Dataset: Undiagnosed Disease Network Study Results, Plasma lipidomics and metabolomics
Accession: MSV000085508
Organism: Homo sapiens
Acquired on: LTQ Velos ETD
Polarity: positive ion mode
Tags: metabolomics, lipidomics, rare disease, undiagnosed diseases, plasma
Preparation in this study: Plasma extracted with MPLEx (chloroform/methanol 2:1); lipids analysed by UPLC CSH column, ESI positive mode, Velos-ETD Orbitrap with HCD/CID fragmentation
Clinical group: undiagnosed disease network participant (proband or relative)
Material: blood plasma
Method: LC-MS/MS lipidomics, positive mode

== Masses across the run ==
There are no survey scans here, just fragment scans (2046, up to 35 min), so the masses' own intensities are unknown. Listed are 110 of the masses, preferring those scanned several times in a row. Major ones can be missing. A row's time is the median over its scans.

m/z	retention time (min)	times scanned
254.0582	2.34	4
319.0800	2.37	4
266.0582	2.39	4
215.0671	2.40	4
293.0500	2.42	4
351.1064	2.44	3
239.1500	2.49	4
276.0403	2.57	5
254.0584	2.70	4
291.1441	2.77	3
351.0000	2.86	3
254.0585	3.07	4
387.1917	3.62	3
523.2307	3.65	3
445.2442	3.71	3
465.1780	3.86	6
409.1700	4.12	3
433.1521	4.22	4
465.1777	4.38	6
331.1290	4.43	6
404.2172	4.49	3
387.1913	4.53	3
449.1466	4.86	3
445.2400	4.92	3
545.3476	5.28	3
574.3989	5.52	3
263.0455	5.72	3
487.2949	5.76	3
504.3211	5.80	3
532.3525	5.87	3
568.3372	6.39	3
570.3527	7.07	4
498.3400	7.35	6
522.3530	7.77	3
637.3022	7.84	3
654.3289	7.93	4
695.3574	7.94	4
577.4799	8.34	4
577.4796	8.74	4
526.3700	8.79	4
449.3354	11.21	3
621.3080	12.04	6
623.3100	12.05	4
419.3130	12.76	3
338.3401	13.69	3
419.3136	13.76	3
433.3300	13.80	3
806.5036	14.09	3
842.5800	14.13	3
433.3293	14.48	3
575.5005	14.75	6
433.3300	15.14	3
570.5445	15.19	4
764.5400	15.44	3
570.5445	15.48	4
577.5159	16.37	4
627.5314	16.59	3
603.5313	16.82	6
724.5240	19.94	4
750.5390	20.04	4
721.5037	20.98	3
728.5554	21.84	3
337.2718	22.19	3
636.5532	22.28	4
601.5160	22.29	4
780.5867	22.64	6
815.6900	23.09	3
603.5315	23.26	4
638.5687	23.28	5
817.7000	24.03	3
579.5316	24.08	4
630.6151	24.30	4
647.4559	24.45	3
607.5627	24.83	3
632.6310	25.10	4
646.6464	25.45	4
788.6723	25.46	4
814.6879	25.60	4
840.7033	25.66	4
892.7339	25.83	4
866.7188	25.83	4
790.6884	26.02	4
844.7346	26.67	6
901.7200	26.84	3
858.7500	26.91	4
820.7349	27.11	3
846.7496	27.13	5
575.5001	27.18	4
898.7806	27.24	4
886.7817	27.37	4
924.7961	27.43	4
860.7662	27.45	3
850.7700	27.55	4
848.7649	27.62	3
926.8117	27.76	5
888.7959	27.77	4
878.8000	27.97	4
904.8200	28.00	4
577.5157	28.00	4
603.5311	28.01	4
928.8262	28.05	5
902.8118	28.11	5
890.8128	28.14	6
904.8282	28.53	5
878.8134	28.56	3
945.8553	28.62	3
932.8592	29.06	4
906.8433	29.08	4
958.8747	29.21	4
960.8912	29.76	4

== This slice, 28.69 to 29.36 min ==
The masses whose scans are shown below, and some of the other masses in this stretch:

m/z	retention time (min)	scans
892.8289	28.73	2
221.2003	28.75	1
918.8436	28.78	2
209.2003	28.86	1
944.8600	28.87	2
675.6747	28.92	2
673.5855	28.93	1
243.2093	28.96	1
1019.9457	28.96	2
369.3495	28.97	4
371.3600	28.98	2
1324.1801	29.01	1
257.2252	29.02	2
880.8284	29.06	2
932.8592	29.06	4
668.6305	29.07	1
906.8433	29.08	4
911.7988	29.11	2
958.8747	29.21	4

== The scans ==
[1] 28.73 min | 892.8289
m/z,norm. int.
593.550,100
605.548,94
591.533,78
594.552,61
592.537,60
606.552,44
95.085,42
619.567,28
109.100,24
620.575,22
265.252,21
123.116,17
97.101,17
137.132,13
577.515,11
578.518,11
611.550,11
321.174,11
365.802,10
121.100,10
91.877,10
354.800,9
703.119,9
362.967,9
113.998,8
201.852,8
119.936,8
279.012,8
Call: [M+NH4]+ of TG 53:1, C56H106O6 (rule-based lipid annotation). Sum composition; the individual chains are not resolved.
Assigned peaks:
  95.085 = C7H11+
  97.101 = C7H13+
  109.100 = C8H13+
  121.100 = C9H13+
  123.116 = C9H15+
  137.132 = C10H17+
  265.252 = C18H33O+
  591.533 = C38H71O4+
  593.550 = C38H73O4+
  605.548 = C39H73O4+

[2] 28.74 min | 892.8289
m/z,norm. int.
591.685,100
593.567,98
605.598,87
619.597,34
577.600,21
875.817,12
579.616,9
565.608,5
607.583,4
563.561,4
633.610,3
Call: Tentative composition C56H110NO6+. This scan alone may not settle the call.

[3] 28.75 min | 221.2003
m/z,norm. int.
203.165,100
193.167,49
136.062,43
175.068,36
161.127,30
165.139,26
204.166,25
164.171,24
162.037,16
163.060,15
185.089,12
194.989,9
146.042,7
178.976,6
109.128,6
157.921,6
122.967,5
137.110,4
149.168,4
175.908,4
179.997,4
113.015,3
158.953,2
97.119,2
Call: Losses from the precursor: C4H8 to 165.139. Formula: undetermined. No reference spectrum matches.

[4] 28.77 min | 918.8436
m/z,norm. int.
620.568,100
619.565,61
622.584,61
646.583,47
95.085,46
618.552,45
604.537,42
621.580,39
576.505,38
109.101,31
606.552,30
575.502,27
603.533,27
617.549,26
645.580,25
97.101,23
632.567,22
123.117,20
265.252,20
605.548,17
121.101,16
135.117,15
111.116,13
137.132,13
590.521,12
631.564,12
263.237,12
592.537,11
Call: Level 3: TG 55:2 | C58H108O6 | [M+NH4]+.
Assigned peaks:
  95.085 = C7H11+
  97.101 = C7H13+
  109.101 = C8H13+
  111.116 = C8H15+
  121.101 = C9H13+
  123.117 = C9H15+
  135.117 = C10H15+
  137.132 = C10H17+
  263.237 = C18H31O+
  265.252 = C18H33O+
  575.502 = C37H67O4+
  603.533 = C39H71O4+
  605.548 = C39H73O4+
  617.549 = C40H73O4+
  619.565 = C40H75O4+
  621.580 = C40H77O4+
  631.564 = C41H75O4+
  645.580 = C42H77O4+

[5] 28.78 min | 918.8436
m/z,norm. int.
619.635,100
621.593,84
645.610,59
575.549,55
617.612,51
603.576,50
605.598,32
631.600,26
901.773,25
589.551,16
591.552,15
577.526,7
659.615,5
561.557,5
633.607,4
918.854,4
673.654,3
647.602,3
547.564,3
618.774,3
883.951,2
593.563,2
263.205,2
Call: Tentative composition C58H112NO6+.

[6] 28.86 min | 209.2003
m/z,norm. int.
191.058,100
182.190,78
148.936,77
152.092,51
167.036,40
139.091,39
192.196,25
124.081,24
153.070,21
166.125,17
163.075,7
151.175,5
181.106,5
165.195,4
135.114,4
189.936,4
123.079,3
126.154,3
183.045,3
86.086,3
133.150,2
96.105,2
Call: Losses from the precursor: HCN to 182.190. Formula: undetermined. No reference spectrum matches.

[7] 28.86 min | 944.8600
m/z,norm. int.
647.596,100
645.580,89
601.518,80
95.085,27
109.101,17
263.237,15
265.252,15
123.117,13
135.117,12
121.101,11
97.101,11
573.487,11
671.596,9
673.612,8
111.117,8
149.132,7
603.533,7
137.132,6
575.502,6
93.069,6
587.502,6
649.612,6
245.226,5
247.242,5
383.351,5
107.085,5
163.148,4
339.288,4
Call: Lipid: TG 57:3 (C60H110O6, [M+NH4]+). Sum composition; the individual chains are not resolved.
Assigned peaks:
  93.069 = C7H9+
  95.085 = C7H11+
  97.101 = C7H13+
  107.085 = C8H11+
  109.101 = C8H13+
  111.117 = C8H15+
  121.101 = C9H13+
  123.117 = C9H15+
  135.117 = C10H15+
  137.132 = C10H17+
  149.132 = C11H17+
  163.148 = C12H19+
  245.226 = C18H29+
  247.242 = C18H31+
  263.237 = C18H31O+
  265.252 = C18H33O+
  339.288 = C21H39O3+
  383.351 = C24H47O3+
  573.487 = C37H65O4+
  575.502 = C37H67O4+
  587.502 = C38H67O4+
  601.518 = C39H69O4+
  603.533 = C39H71O4+
  645.580 = C42H77O4+
  647.596 = C42H79O4+
  649.612 = C42H81O4+
  671.596 = C44H79O4+
  673.612 = C44H81O4+

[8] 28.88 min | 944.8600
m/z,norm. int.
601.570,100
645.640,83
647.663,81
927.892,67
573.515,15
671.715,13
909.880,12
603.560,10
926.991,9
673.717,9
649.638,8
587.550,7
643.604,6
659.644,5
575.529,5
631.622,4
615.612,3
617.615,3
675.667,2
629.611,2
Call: Tentative composition C60H114NO6+.

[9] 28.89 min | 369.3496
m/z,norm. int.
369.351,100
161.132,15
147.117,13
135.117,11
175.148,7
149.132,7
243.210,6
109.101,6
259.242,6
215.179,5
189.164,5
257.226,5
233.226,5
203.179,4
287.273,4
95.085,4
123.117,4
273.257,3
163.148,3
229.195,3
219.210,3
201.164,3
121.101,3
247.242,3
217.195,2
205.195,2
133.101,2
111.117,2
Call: The ion is C27H45+. Confidence 1.00. Likely class: Steroids and steroid derivatives.
Assigned peaks:
  95.085 = C7H11+
  109.101 = C8H13+
  111.117 = C8H15+
  121.101 = C9H13+
  123.117 = C9H15+
  133.101 = C10H13+
  135.117 = C10H15+
  147.117 = C11H15+
  149.132 = C11H17+
  161.132 = C12H17+
  163.148 = C12H19+
  175.148 = C13H19+ (loss of C14H26)
  189.164 = C14H21+ (loss of C13H24)
  201.164 = C15H21+ (loss of C12H24)
  203.179 = C15H23+ (loss of C12H22)
  205.195 = C15H25+ (loss of C12H20)
  215.179 = C16H23+ (loss of C11H22)
  217.195 = C16H25+ (loss of C11H20)
  219.210 = C16H27+ (loss of C11H18)
  229.195 = C17H25+ (loss of C10H20)
  233.226 = C17H29+ (loss of C10H16)
  243.210 = C18H27+ (loss of C9H18)
  247.242 = C18H31+ (loss of C9H14)
  257.226 = C19H29+ (loss of C8H16)
  259.242 = C19H31+ (loss of C8H14)
  273.257 = C20H33+ (loss of C7H12)
  287.273 = C21H35+ (loss of C6H10)
  369.351 = C27H45+ (precursor)

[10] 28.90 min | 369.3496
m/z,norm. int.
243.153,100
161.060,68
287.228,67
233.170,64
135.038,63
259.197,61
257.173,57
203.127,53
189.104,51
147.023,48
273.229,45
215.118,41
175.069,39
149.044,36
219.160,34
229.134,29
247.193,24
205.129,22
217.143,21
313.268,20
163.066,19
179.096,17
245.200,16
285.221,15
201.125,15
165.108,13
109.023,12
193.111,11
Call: The ion is C27H45+. This scan alone may not settle the call. Much of the strong signal is not assigned to this ion.

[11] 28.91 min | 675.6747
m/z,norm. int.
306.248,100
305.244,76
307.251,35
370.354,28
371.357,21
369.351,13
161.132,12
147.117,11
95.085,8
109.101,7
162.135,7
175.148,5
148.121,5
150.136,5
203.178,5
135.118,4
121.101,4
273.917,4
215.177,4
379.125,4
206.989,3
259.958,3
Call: Low-mass fragments fit 161.132 C12H17+, 147.117 C11H15+, 109.101 C8H13+, 95.085 C7H11+. Formula: undetermined. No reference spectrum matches.

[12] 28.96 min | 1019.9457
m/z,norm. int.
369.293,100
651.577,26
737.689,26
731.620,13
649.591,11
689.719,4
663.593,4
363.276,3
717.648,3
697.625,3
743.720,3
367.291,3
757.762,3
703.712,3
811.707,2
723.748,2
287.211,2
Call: Tentative composition C72H123O2+. This scan alone may not settle the call. Much of the strong signal is not assigned to this ion.

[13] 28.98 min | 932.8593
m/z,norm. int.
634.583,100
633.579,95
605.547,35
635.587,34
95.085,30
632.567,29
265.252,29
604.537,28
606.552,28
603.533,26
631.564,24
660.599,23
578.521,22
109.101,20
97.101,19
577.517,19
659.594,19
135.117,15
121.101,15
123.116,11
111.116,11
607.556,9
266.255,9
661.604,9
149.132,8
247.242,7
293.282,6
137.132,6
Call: triacylglycerol; TG 56:2; C59H110O6; [M+NH4]+.
Assigned peaks:
  95.085 = C7H11+
  97.101 = C7H13+
  109.101 = C8H13+
  111.116 = C8H15+
  121.101 = C9H13+
  123.116 = C9H15+
  135.117 = C10H15+
  137.132 = C10H17+
  149.132 = C11H17+
  247.242 = C18H31+
  265.252 = C18H33O+
  293.282 = C20H37O+
  577.517 = C37H69O4+
  603.533 = C39H71O4+
  605.547 = C39H73O4+
  631.564 = C41H75O4+
  633.579 = C41H77O4+
  659.594 = C43H79O4+

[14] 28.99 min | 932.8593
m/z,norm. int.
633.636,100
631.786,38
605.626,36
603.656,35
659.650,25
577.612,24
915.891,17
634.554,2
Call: Tentative composition C59H114NO6+.

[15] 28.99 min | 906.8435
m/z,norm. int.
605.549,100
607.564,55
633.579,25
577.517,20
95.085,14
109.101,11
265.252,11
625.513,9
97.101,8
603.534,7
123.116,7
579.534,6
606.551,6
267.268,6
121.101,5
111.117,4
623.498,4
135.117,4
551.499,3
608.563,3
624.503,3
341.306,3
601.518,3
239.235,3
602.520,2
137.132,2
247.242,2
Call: Level 3: TG 54:1 | C57H108O6 | [M+NH4]+.
Assigned peaks:
  95.085 = C7H11+
  97.101 = C7H13+
  109.101 = C8H13+
  111.117 = C8H15+
  121.101 = C9H13+
  123.116 = C9H15+
  265.252 = C18H33O+
  267.268 = C18H35O+
  577.517 = C37H69O4+
  579.534 = C37H71O4+
  605.549 = C39H73O4+
  607.564 = C39H75O4+
  633.579 = C41H77O4+

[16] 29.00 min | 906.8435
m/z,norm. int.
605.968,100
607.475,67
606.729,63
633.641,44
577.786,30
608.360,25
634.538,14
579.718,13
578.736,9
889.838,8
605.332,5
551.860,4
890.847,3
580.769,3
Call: Tentative composition C57H112NO6+. Much of the strong signal is not assigned to this ion.

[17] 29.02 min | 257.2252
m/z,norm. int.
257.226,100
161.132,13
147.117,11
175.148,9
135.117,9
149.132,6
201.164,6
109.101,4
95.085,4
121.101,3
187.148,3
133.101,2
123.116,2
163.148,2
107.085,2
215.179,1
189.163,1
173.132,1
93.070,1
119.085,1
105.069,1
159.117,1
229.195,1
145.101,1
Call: The ion is C19H29+. Confidence 1.00. Likely class: Steroids and steroid derivatives.
Assigned peaks:
  93.070 = C7H9+ (loss of C12H20)
  95.085 = C7H11+ (loss of C12H18)
  105.069 = C8H9+ (loss of C11H20)
  107.085 = C8H11+ (loss of C11H18)
  109.101 = C8H13+ (loss of C11H16)
  119.085 = C9H11+ (loss of C10H18)
  121.101 = C9H13+ (loss of C10H16)
  123.116 = C9H15+ (loss of C10H14)
  133.101 = C10H13+ (loss of C9H16)
  135.117 = C10H15+ (loss of C9H14)
  147.117 = C11H15+ (loss of C8H14)
  149.132 = C11H17+ (loss of C8H12)
  159.117 = C12H15+ (loss of C7H14)
  161.132 = C12H17+ (loss of C7H12)
  163.148 = C12H19+ (loss of C7H10)
  173.132 = C13H17+ (loss of C6H12)
  175.148 = C13H19+ (loss of C6H10)
  187.148 = C14H19+ (loss of C5H10)
  189.163 = C14H21+ (loss of C5H8)
  201.164 = C15H21+ (loss of C4H8)
  215.179 = C16H23+ (loss of C3H6)
  257.226 = C19H29+ (precursor)

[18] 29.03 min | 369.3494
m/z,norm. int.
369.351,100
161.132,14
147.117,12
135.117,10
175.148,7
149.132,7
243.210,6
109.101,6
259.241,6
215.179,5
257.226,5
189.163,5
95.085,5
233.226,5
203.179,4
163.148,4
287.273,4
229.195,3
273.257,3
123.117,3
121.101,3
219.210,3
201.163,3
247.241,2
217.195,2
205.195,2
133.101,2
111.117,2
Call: The ion is C27H45+. Confidence 1.00. Likely class: Steroids and steroid derivatives.
Assigned peaks:
  95.085 = C7H11+
  109.101 = C8H13+
  111.117 = C8H15+
  121.101 = C9H13+
  123.117 = C9H15+
  133.101 = C10H13+
  135.117 = C10H15+
  147.117 = C11H15+
  149.132 = C11H17+
  161.132 = C12H17+
  163.148 = C12H19+
  175.148 = C13H19+ (loss of C14H26)
  189.163 = C14H21+ (loss of C13H24)
  201.163 = C15H21+ (loss of C12H24)
  203.179 = C15H23+ (loss of C12H22)
  205.195 = C15H25+ (loss of C12H20)
  215.179 = C16H23+ (loss of C11H22)
  217.195 = C16H25+ (loss of C11H20)
  219.210 = C16H27+ (loss of C11H18)
  229.195 = C17H25+ (loss of C10H20)
  233.226 = C17H29+ (loss of C10H16)
  243.210 = C18H27+ (loss of C9H18)
  247.241 = C18H31+ (loss of C9H14)
  257.226 = C19H29+ (loss of C8H16)
  259.241 = C19H31+ (loss of C8H14)
  273.257 = C20H33+ (loss of C7H12)
  287.273 = C21H35+ (loss of C6H10)
  369.351 = C27H45+ (precursor)

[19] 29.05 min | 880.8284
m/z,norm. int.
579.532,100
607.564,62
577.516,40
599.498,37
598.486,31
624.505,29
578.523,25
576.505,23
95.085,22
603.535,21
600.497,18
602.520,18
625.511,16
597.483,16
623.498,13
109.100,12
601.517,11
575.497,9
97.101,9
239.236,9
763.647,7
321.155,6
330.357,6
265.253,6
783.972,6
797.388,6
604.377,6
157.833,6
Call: [M+NH4]+ of TG 52:0, C55H106O6 (rule-based lipid annotation). Sum composition; the individual chains are not resolved.
Assigned peaks:
  95.085 = C7H11+
  97.101 = C7H13+
  109.100 = C8H13+
  239.236 = C16H31O+
  265.253 = C18H33O+
  579.532 = C37H71O4+
  607.564 = C39H75O4+

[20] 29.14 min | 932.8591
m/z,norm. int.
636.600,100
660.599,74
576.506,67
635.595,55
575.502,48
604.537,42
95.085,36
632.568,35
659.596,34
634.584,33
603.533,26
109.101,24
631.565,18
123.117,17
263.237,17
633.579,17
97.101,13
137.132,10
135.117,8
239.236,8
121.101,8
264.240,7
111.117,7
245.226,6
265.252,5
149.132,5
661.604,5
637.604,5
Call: Lipid: TG 56:2 (C59H110O6, [M+NH4]+).
Assigned peaks:
  95.085 = C7H11+
  97.101 = C7H13+
  109.101 = C8H13+
  111.117 = C8H15+
  121.101 = C9H13+
  123.117 = C9H15+
  135.117 = C10H15+
  137.132 = C10H17+
  149.132 = C11H17+
  239.236 = C16H31O+
  245.226 = C18H29+
  263.237 = C18H31O+
  265.252 = C18H33O+
  575.502 = C37H67O4+
  603.533 = C39H71O4+
  631.565 = C41H75O4+
  633.579 = C41H77O4+
  635.595 = C41H79O4+
  659.596 = C43H79O4+

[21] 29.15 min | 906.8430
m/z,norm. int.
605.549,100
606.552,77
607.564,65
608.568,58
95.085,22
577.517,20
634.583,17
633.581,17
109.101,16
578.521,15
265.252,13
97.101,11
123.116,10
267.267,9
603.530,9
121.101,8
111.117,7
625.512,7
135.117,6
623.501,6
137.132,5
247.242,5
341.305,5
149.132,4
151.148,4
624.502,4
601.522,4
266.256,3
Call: triacylglycerol; TG 54:1; C57H108O6; [M+NH4]+.
Assigned peaks:
  95.085 = C7H11+
  97.101 = C7H13+
  109.101 = C8H13+
  111.117 = C8H15+
  121.101 = C9H13+
  123.116 = C9H15+
  135.117 = C10H15+
  137.132 = C10H17+
  149.132 = C11H17+
  247.242 = C18H31+
  265.252 = C18H33O+
  267.267 = C18H35O+
  341.305 = C21H41O3+
  577.517 = C37H69O4+
  605.549 = C39H73O4+
  607.564 = C39H75O4+
  633.581 = C41H77O4+

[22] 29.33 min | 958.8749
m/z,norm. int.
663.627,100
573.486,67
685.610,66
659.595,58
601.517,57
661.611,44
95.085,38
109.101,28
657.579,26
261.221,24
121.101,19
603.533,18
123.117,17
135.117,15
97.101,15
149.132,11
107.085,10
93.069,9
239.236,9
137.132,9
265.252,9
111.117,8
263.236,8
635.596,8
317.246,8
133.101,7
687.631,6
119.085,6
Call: [M+NH4]+ of TG 58:3, C61H112O6 (rule-based lipid annotation).
Assigned peaks:
  93.069 = C7H9+
  95.085 = C7H11+
  97.101 = C7H13+
  107.085 = C8H11+
  109.101 = C8H13+
  111.117 = C8H15+
  119.085 = C9H11+
  121.101 = C9H13+
  123.117 = C9H15+
  133.101 = C10H13+
  135.117 = C10H15+
  137.132 = C10H17+
  149.132 = C11H17+
  239.236 = C16H31O+
  261.221 = C18H29O+
  263.236 = C18H31O+
  265.252 = C18H33O+
  317.246 = C21H33O2+
  573.486 = C37H65O4+
  601.517 = C39H69O4+
  603.533 = C39H71O4+
  635.596 = C41H79O4+
  657.579 = C43H77O4+
  659.595 = C43H79O4+
  661.611 = C43H81O4+
  663.627 = C43H83O4+
  685.610 = C45H81O4+

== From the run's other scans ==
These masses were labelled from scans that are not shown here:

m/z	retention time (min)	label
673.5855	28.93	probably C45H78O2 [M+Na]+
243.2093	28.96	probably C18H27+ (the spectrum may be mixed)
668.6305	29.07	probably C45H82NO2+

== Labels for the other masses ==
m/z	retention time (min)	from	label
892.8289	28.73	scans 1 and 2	TG 53:1, C56H106O6 [M+NH4]+
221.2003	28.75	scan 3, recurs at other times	unknown (perhaps background, or a peak's tail)
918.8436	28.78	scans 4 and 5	TG 55:2, C58H108O6 [M+NH4]+
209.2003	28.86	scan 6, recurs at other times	unknown (perhaps background, or a peak's tail)
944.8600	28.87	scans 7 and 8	TG 57:3, C60H110O6 [M+NH4]+
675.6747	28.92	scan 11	unknown
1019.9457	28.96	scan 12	tentatively C72H123O2+ (the spectrum may be mixed)
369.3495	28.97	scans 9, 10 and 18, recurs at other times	C27H45+ (perhaps background, or a peak's tail)
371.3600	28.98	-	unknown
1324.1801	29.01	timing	probably [2M+Na]+ of the molecule that gives 673.5855 (C45H78O2)
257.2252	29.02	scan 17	C19H29+
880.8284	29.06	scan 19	TG 52:0, C55H106O6 [M+NH4]+
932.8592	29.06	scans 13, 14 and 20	TG 56:2, C59H110O6 [M+NH4]+
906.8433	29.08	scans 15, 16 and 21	TG 54:1, C57H108O6 [M+NH4]+
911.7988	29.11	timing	probably [M+Na]+ of the molecule that gives 906.8433 (TG 54:1)
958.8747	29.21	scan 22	TG 58:3, C61H112O6 [M+NH4]+

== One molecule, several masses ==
- At 28.93 min, 2 masses probably come from one molecule, C45H78O2: 673.5855 [M+Na]+ and 1324.1801 [2M+Na]+.
- At 29.08 min, 2 masses probably come from one molecule, TG 54:1 (C57H108O6): 906.8433 [M+NH4]+ and 911.7988 [M+Na]+.